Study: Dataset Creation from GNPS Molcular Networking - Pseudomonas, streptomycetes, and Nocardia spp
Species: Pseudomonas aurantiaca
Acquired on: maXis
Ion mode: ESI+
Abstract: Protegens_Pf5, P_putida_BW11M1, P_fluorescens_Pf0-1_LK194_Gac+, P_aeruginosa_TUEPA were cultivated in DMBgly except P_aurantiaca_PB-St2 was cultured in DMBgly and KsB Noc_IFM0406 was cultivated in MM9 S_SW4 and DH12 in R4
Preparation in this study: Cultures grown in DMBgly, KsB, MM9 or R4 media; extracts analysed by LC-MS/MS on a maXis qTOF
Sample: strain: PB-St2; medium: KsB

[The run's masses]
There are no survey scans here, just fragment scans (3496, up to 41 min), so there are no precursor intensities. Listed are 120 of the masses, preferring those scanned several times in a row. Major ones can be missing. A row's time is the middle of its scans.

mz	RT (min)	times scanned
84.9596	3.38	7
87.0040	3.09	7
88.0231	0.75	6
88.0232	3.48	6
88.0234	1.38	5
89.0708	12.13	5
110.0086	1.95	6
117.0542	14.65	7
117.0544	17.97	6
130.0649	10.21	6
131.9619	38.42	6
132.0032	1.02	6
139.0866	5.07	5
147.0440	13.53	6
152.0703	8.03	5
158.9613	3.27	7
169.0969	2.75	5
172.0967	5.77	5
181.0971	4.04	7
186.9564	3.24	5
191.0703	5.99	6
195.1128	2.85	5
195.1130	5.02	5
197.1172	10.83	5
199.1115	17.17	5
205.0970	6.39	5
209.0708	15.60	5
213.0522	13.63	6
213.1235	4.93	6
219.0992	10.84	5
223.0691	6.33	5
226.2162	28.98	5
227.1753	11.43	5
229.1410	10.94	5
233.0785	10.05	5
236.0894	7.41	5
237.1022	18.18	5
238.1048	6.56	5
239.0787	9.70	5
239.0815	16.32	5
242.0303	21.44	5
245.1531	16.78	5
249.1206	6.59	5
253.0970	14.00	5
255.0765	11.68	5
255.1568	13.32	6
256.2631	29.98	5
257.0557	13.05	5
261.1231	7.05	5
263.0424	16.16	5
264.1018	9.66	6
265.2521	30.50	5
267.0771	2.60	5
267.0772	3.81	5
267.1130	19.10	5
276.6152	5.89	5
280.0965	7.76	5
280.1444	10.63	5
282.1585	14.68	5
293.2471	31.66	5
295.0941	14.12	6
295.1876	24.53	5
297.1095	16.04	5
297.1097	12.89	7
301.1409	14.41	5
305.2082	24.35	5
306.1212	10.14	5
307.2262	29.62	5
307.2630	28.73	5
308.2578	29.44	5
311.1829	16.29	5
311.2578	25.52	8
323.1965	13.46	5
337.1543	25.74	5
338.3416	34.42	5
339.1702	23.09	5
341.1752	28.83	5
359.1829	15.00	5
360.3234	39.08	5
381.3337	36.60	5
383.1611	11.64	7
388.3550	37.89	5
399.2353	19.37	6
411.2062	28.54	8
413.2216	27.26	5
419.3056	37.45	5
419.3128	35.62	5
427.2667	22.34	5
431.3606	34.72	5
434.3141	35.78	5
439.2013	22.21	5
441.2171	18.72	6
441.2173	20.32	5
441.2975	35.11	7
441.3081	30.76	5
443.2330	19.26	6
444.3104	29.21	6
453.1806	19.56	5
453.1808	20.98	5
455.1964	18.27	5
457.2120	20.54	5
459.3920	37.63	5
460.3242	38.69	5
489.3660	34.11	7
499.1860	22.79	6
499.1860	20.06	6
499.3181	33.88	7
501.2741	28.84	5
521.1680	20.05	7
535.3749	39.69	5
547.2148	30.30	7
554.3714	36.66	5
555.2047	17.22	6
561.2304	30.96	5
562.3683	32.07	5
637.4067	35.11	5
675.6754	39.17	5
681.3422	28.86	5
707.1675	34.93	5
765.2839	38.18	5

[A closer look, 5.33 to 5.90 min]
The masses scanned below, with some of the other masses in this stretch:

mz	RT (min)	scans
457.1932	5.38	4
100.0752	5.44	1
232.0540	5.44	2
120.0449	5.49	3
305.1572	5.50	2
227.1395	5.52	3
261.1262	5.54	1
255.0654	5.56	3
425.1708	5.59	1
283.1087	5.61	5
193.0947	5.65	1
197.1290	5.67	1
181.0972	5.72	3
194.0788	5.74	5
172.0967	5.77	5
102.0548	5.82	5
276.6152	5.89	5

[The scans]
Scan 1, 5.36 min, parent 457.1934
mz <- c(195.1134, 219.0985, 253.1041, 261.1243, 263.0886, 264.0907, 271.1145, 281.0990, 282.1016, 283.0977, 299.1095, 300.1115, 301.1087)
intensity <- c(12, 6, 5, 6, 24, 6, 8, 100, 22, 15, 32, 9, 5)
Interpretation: Unknown.

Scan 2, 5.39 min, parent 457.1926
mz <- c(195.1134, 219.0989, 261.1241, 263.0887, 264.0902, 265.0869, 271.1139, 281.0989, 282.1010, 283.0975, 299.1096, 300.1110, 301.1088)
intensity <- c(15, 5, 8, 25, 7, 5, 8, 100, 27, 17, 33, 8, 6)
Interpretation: Candidate ion formulas, none certain: C19H29N4O9+, score 0.18.

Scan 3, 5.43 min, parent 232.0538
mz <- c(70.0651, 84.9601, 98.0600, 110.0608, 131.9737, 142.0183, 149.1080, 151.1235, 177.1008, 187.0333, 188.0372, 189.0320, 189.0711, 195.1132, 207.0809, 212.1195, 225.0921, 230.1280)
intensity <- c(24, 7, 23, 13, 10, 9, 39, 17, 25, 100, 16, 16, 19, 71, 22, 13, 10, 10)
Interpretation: Neutral losses: CH3NO to 187.0333.

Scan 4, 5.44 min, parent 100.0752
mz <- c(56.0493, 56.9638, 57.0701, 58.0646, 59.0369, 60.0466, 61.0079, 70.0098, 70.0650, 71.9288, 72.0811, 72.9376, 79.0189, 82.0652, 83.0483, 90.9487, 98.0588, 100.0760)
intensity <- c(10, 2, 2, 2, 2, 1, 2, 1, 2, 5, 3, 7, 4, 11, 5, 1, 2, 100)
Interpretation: The ion is C5H10NO+.

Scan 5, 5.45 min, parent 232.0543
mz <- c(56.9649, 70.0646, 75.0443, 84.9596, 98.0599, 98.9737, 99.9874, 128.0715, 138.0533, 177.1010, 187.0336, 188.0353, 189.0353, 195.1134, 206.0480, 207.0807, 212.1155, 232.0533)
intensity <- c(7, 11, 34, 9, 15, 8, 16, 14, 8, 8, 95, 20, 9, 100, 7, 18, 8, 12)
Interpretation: Neutral losses: CH3NO to 187.0336.

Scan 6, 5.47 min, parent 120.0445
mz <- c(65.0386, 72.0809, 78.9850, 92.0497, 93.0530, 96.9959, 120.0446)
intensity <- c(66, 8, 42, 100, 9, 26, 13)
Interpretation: The ion is C7H6NO+.
Annotated peaks: 120.0446 C7H6NO+ (precursor); 92.0497 C6H6N+ (CO lost); 65.0386 C5H5+ (C2HNO lost)

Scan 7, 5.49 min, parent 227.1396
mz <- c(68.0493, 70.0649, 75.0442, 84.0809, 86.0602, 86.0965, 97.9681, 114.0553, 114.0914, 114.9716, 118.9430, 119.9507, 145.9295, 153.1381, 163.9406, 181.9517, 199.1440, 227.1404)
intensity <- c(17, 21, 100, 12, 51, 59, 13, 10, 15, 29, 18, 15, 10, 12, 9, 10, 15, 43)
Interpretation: C11H19N2O3+; most likely C11H18N2O3 as [M+H]+. No structure assigned.
Chance of each structure for C11H18N2O3 [M+H]+: 0.06 CC(C)CC1NC(=O)C2C(O)CCN2C1=O; 0.05 cyclo(L-Leu-L-4-Hyp), CC(C)CC1NC(=O)C2CC(O)CN2C1=O; 0.89 other
Annotated peaks: 227.1404 C11H19N2O3+ (precursor); 199.1440 C10H19N2O2+ (CO lost); 153.1381 C9H17N2+ (C2H2O3 lost); 114.0914 C6H12NO+ (C5H7NO2 lost); 114.0553 C5H8NO2+ (C6H11NO lost); 86.0965 C5H12N+ (C6H7NO3 lost); 86.0602 C4H8NO+ (C7H11NO2 lost); 84.0809 C5H10N+ (C6H9NO3 lost); 75.0442 C3H7O2+ (C8H12N2O lost); 70.0649 C4H8N+ (C7H11NO3 lost); 68.0493 C4H6N+ (C7H13NO3 lost)

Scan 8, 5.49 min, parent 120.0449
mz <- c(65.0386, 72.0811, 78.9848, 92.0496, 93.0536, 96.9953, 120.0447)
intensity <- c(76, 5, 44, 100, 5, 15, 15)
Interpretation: The ion is C7H6NO+.
Annotated peaks: 120.0447 C7H6NO+ (precursor); 92.0496 C6H6N+ (CO lost); 65.0386 C5H5+ (C2HNO lost)

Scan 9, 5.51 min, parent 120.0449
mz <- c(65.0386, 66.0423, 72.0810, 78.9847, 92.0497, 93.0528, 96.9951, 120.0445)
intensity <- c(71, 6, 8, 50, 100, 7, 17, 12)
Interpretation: The ion is C7H6NO+.
Annotated peaks: 120.0445 C7H6NO+ (precursor); 92.0497 C6H6N+ (CO lost); 65.0386 C5H5+ (C2HNO lost)

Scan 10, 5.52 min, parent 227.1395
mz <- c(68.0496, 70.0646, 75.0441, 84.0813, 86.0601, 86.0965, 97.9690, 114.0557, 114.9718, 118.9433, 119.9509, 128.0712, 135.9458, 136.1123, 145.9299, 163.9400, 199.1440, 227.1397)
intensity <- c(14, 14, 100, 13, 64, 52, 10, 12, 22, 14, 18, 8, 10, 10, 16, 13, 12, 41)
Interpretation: C11H19N2O3+; most likely C11H18N2O3 as [M+H]+. No structure assigned.
Chance of each structure for C11H18N2O3 [M+H]+: 0.06 CC(C)CC1NC(=O)C2C(O)CCN2C1=O; 0.05 cyclo(L-Leu-L-4-Hyp), CC(C)CC1NC(=O)C2CC(O)CN2C1=O; 0.89 other
Annotated peaks: 227.1397 C11H19N2O3+ (precursor); 199.1440 C10H19N2O2+ (CO lost); 136.1123 C9H14N+ (C2H5NO3 lost); 128.0712 C6H10NO2+ (C5H9NO lost); 114.0557 C5H8NO2+ (C6H11NO lost); 86.0965 C5H12N+ (C6H7NO3 lost); 86.0601 C4H8NO+ (C7H11NO2 lost); 84.0813 C5H10N+ (C6H9NO3 lost); 75.0441 C3H7O2+ (C8H12N2O lost); 70.0646 C4H8N+ (C7H11NO3 lost); 68.0496 C4H6N+ (C7H13NO3 lost)

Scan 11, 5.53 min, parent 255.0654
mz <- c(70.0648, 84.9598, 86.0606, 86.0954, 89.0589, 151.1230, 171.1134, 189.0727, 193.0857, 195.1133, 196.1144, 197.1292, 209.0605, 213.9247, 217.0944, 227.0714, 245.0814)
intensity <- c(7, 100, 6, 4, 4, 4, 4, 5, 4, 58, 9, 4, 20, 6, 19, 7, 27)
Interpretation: Neutral losses: CH2O2 to 209.0605. Small ions: 86.0606 C4H8NO+, 70.0648 C4H8N+.

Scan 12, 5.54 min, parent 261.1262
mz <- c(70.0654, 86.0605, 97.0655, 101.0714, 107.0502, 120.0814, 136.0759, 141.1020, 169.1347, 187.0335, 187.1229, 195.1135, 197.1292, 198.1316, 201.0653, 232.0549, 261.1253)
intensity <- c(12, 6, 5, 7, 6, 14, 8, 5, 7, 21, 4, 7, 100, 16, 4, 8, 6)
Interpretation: Tentative composition C11H21N2O3S+. This spectrum alone may not be enough to confirm it.
Annotated peaks: 261.1253 C11H21N2O3S+ (precursor); 197.1292 C10H17N2O2+ (CH4OS lost); 195.1135 C10H15N2O2+; 169.1347 C9H17N2O+ (C2H4O2S lost); 141.1020 C7H13N2O+ (C4H8O2S lost); 136.0759 C8H10NO+; 120.0814 C8H10N+; 107.0502 C7H7O+; 101.0714 C4H9N2O+ (C7H12O2S lost); 97.0655 C6H9O+ (C5H12N2O2S lost); 86.0605 C4H8NO+ (C7H13NO2S lost); 70.0654 C4H8N+ (C7H13NO3S lost)

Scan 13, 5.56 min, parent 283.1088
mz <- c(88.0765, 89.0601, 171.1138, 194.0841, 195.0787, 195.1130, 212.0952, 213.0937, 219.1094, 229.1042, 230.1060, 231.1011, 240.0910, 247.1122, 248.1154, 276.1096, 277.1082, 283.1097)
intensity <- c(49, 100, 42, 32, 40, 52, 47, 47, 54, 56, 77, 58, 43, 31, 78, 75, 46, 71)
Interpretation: Small ions: 89.0601 C4H9O2+, 88.0765 C4H10NO+. Candidate ion formulas, none certain: C13H16FN2O4+, score 0.10.

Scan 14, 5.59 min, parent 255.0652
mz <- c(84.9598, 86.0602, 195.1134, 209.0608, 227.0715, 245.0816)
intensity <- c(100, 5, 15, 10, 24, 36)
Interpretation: Neutral losses: CO to 227.0715. Small ions: 86.0602 C4H8NO+.

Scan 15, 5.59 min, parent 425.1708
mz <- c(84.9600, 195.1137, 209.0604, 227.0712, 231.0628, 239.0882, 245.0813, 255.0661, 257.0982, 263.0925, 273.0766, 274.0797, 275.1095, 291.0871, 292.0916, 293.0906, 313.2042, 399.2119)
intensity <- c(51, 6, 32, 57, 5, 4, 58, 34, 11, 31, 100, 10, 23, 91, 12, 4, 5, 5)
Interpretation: Not annotated.

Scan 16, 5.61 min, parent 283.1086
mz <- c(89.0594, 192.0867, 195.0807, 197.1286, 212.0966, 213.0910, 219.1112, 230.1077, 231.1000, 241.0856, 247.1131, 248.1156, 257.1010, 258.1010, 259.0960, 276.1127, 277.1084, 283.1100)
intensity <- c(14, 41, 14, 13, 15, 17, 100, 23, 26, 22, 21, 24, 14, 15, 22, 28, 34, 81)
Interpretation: Small ions: 89.0594 C4H9O2+.

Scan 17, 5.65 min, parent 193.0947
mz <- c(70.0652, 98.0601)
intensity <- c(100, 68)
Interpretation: C10H13N2O2+; most likely C10H12N2O2 as [M+H]+. No structure assigned.
Annotated peaks: 98.0601 C5H8NO+ (C5H5NO lost); 70.0652 C4H8N+ (C6H5NO2 lost)

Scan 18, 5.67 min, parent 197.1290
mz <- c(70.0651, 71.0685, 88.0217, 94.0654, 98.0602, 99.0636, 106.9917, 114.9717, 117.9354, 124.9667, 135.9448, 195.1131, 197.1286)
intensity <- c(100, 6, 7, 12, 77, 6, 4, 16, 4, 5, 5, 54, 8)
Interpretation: Tentative composition C10H17N2O2+.
Annotated peaks: 197.1286 C10H17N2O2+ (precursor); 98.0602 C5H8NO+ (C5H9NO lost); 94.0654 C6H8N+ (C4H9NO2 lost); 70.0651 C4H8N+ (C6H9NO2 lost)

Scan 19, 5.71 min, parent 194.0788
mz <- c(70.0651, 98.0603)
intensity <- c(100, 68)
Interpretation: C8H13NNaO3+; most likely C8H13NO3 as [M+Na]+. No structure assigned. Another ion of the same compound would help confirm this.
Annotated peaks: 98.0603 C5H8NO+ (C3H5NaO2 lost); 70.0651 C4H8N+ (C4H5NaO3 lost)

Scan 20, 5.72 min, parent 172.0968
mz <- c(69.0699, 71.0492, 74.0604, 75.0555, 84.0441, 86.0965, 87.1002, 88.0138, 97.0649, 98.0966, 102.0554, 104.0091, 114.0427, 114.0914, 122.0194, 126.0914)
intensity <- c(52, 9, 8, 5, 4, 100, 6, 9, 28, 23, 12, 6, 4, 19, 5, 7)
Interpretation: Elutes with scan 19, and the two masses fit one molecule, C8H13NO3, as [M+Na]+ there and [M+H]+ here. That would make the ion C8H14NO3+.
Annotated peaks: 126.0914 C7H12NO+ (CH2O2 lost); 114.0914 C6H12NO+ (C2H2O2 lost); 102.0554 C4H8NO2+ (C4H6O lost); 98.0966 C6H12N+ (C2H2O3 lost); 97.0649 C6H9O+ (C2H5NO2 lost); 86.0965 C5H12N+ (C3H2O3 lost); 84.0441 C4H6NO+ (C4H8O2 lost); 74.0604 C3H8NO+ (C5H6O2 lost); 71.0492 C4H7O+ (C4H7NO2 lost); 69.0699 C5H9+ (C3H5NO3 lost)

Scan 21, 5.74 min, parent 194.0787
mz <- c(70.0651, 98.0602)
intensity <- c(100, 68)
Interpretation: Small ions: 98.0602 C5H8NO+, 70.0651 C4H8N+.

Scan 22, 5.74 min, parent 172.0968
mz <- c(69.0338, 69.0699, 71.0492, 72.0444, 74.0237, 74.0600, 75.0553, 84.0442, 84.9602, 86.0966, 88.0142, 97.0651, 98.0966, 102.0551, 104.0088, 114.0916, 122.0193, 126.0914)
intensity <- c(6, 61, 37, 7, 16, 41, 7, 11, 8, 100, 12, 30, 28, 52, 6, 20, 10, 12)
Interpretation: Appears at about the same time as scan 19, and together they fit one molecule, C8H13NO3, as [M+Na]+ there and [M+H]+ here. The ion is then C8H14NO3+.
Annotated peaks: 126.0914 C7H12NO+ (CH2O2 lost); 114.0916 C6H12NO+ (C2H2O2 lost); 102.0551 C4H8NO2+ (C4H6O lost); 98.0966 C6H12N+ (C2H2O3 lost); 97.0651 C6H9O+ (C2H5NO2 lost); 86.0966 C5H12N+ (C3H2O3 lost); 84.0442 C4H6NO+ (C4H8O2 lost); 74.0600 C3H8NO+ (C5H6O2 lost); 74.0237 C2H4NO2+ (C6H10O lost); 72.0444 C3H6NO+ (C5H8O2 lost); 71.0492 C4H7O+ (C4H7NO2 lost); 69.0699 C5H9+ (C3H5NO3 lost); 69.0338 C4H5O+ (C4H9NO2 lost)

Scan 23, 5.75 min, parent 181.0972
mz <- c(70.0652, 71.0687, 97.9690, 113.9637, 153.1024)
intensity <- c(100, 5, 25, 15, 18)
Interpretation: The ion is C9H13N2O2+.
Annotated peaks: 153.1024 C8H13N2O+ (CO lost); 70.0652 C4H8N+ (C5H5NO2 lost)

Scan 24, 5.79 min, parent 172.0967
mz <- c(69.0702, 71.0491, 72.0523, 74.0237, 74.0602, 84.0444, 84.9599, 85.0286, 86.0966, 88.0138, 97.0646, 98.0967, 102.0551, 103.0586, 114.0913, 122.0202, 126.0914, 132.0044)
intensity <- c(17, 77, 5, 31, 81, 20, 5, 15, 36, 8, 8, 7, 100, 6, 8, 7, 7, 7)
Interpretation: Appears at about the same time as scan 19, and together they fit one molecule, C8H13NO3, as [M+Na]+ there and [M+H]+ here. [M+H]+ of C8H13NO3. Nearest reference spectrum C4-homoserine lactone, CCCC(=O)NC1CCOC1=O; the fit is partial, so an isomer is as likely.
Annotated peaks: 102.0551 C4H8NO2+ (C4H6O lost); 85.0286 C4H5O2+ (C4H9NO lost); 84.0444 C4H6NO+ (C4H8O2 lost); 74.0602 C3H8NO+ (C5H6O2 lost); 74.0237 C2H4NO2+ (C6H10O lost); 71.0491 C4H7O+ (C4H7NO2 lost)

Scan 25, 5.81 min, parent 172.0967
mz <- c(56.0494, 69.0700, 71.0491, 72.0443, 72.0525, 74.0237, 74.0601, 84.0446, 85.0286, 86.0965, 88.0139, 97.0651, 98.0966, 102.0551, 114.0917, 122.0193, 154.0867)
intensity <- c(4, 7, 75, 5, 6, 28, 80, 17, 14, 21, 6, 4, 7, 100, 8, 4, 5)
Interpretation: Comes out with scan 19, and the two masses fit one molecule, C8H13NO3, as [M+Na]+ there and [M+H]+ here. Putatively C4-homoserine lactone (C8H13NO3, [M+H]+): CCCC(=O)NC1CCOC1=O.
Annotated peaks: 154.0867 C8H12NO2+ (H2O lost); 102.0551 C4H8NO2+ (C4H6O lost); 85.0286 C4H5O2+ (C4H9NO lost); 84.0446 C4H6NO+ (C4H8O2 lost); 74.0601 C3H8NO+ (C5H6O2 lost); 74.0237 C2H4NO2+ (C6H10O lost); 71.0491 C4H7O+ (C4H7NO2 lost); 56.0494 C3H6N+ (C5H8O3 lost)

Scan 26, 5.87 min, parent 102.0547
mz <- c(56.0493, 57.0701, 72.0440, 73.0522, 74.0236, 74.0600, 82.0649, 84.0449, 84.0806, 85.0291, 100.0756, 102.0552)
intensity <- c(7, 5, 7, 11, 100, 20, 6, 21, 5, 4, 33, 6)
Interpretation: C4H8NO2+; most likely C4H7NO2 as [M+H]+. No structure assigned.
Annotated peaks: 102.0552 C4H8NO2+ (precursor); 85.0291 C4H5O2+ (NH3 lost); 84.0449 C4H6NO+ (H2O lost); 74.0600 C3H8NO+ (CO lost); 74.0236 C2H4NO2+ (C2H4 lost); 72.0440 C3H6NO+ (CH2O lost); 56.0493 C3H6N+ (CH2O2 lost)

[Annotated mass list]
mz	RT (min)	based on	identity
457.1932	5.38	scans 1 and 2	unlabelled
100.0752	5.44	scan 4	probably C5H10NO+
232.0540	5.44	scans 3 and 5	unlabelled
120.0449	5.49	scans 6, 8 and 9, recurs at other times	C7H6NO+ (perhaps background, or a peak's tail)
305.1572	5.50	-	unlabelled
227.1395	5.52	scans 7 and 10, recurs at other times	probably C11H18N2O3 [M+H]+ (perhaps background, or a peak's tail)
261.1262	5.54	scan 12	tentatively C11H21N2O3S+
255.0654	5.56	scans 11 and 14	unlabelled
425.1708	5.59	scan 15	unlabelled
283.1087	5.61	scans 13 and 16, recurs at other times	unlabelled (perhaps background, or a peak's tail)
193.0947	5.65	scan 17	probably C10H12N2O2 [M+H]+
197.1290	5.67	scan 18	tentatively C10H17N2O2+
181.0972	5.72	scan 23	C9H13N2O2+
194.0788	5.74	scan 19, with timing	probably [M+Na]+ of the molecule that gives 172.0967 (putatively C4-homoserine lactone)
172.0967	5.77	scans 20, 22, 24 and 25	putatively C4-homoserine lactone, C8H13NO3 [M+H]+
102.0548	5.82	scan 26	probably C4H7NO2 [M+H]+
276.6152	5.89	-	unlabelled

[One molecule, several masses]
- At 5.77 min, 2 masses probably come from one molecule, putatively C4-homoserine lactone (C8H13NO3): 172.0967 [M+H]+ and 194.0788 [M+Na]+.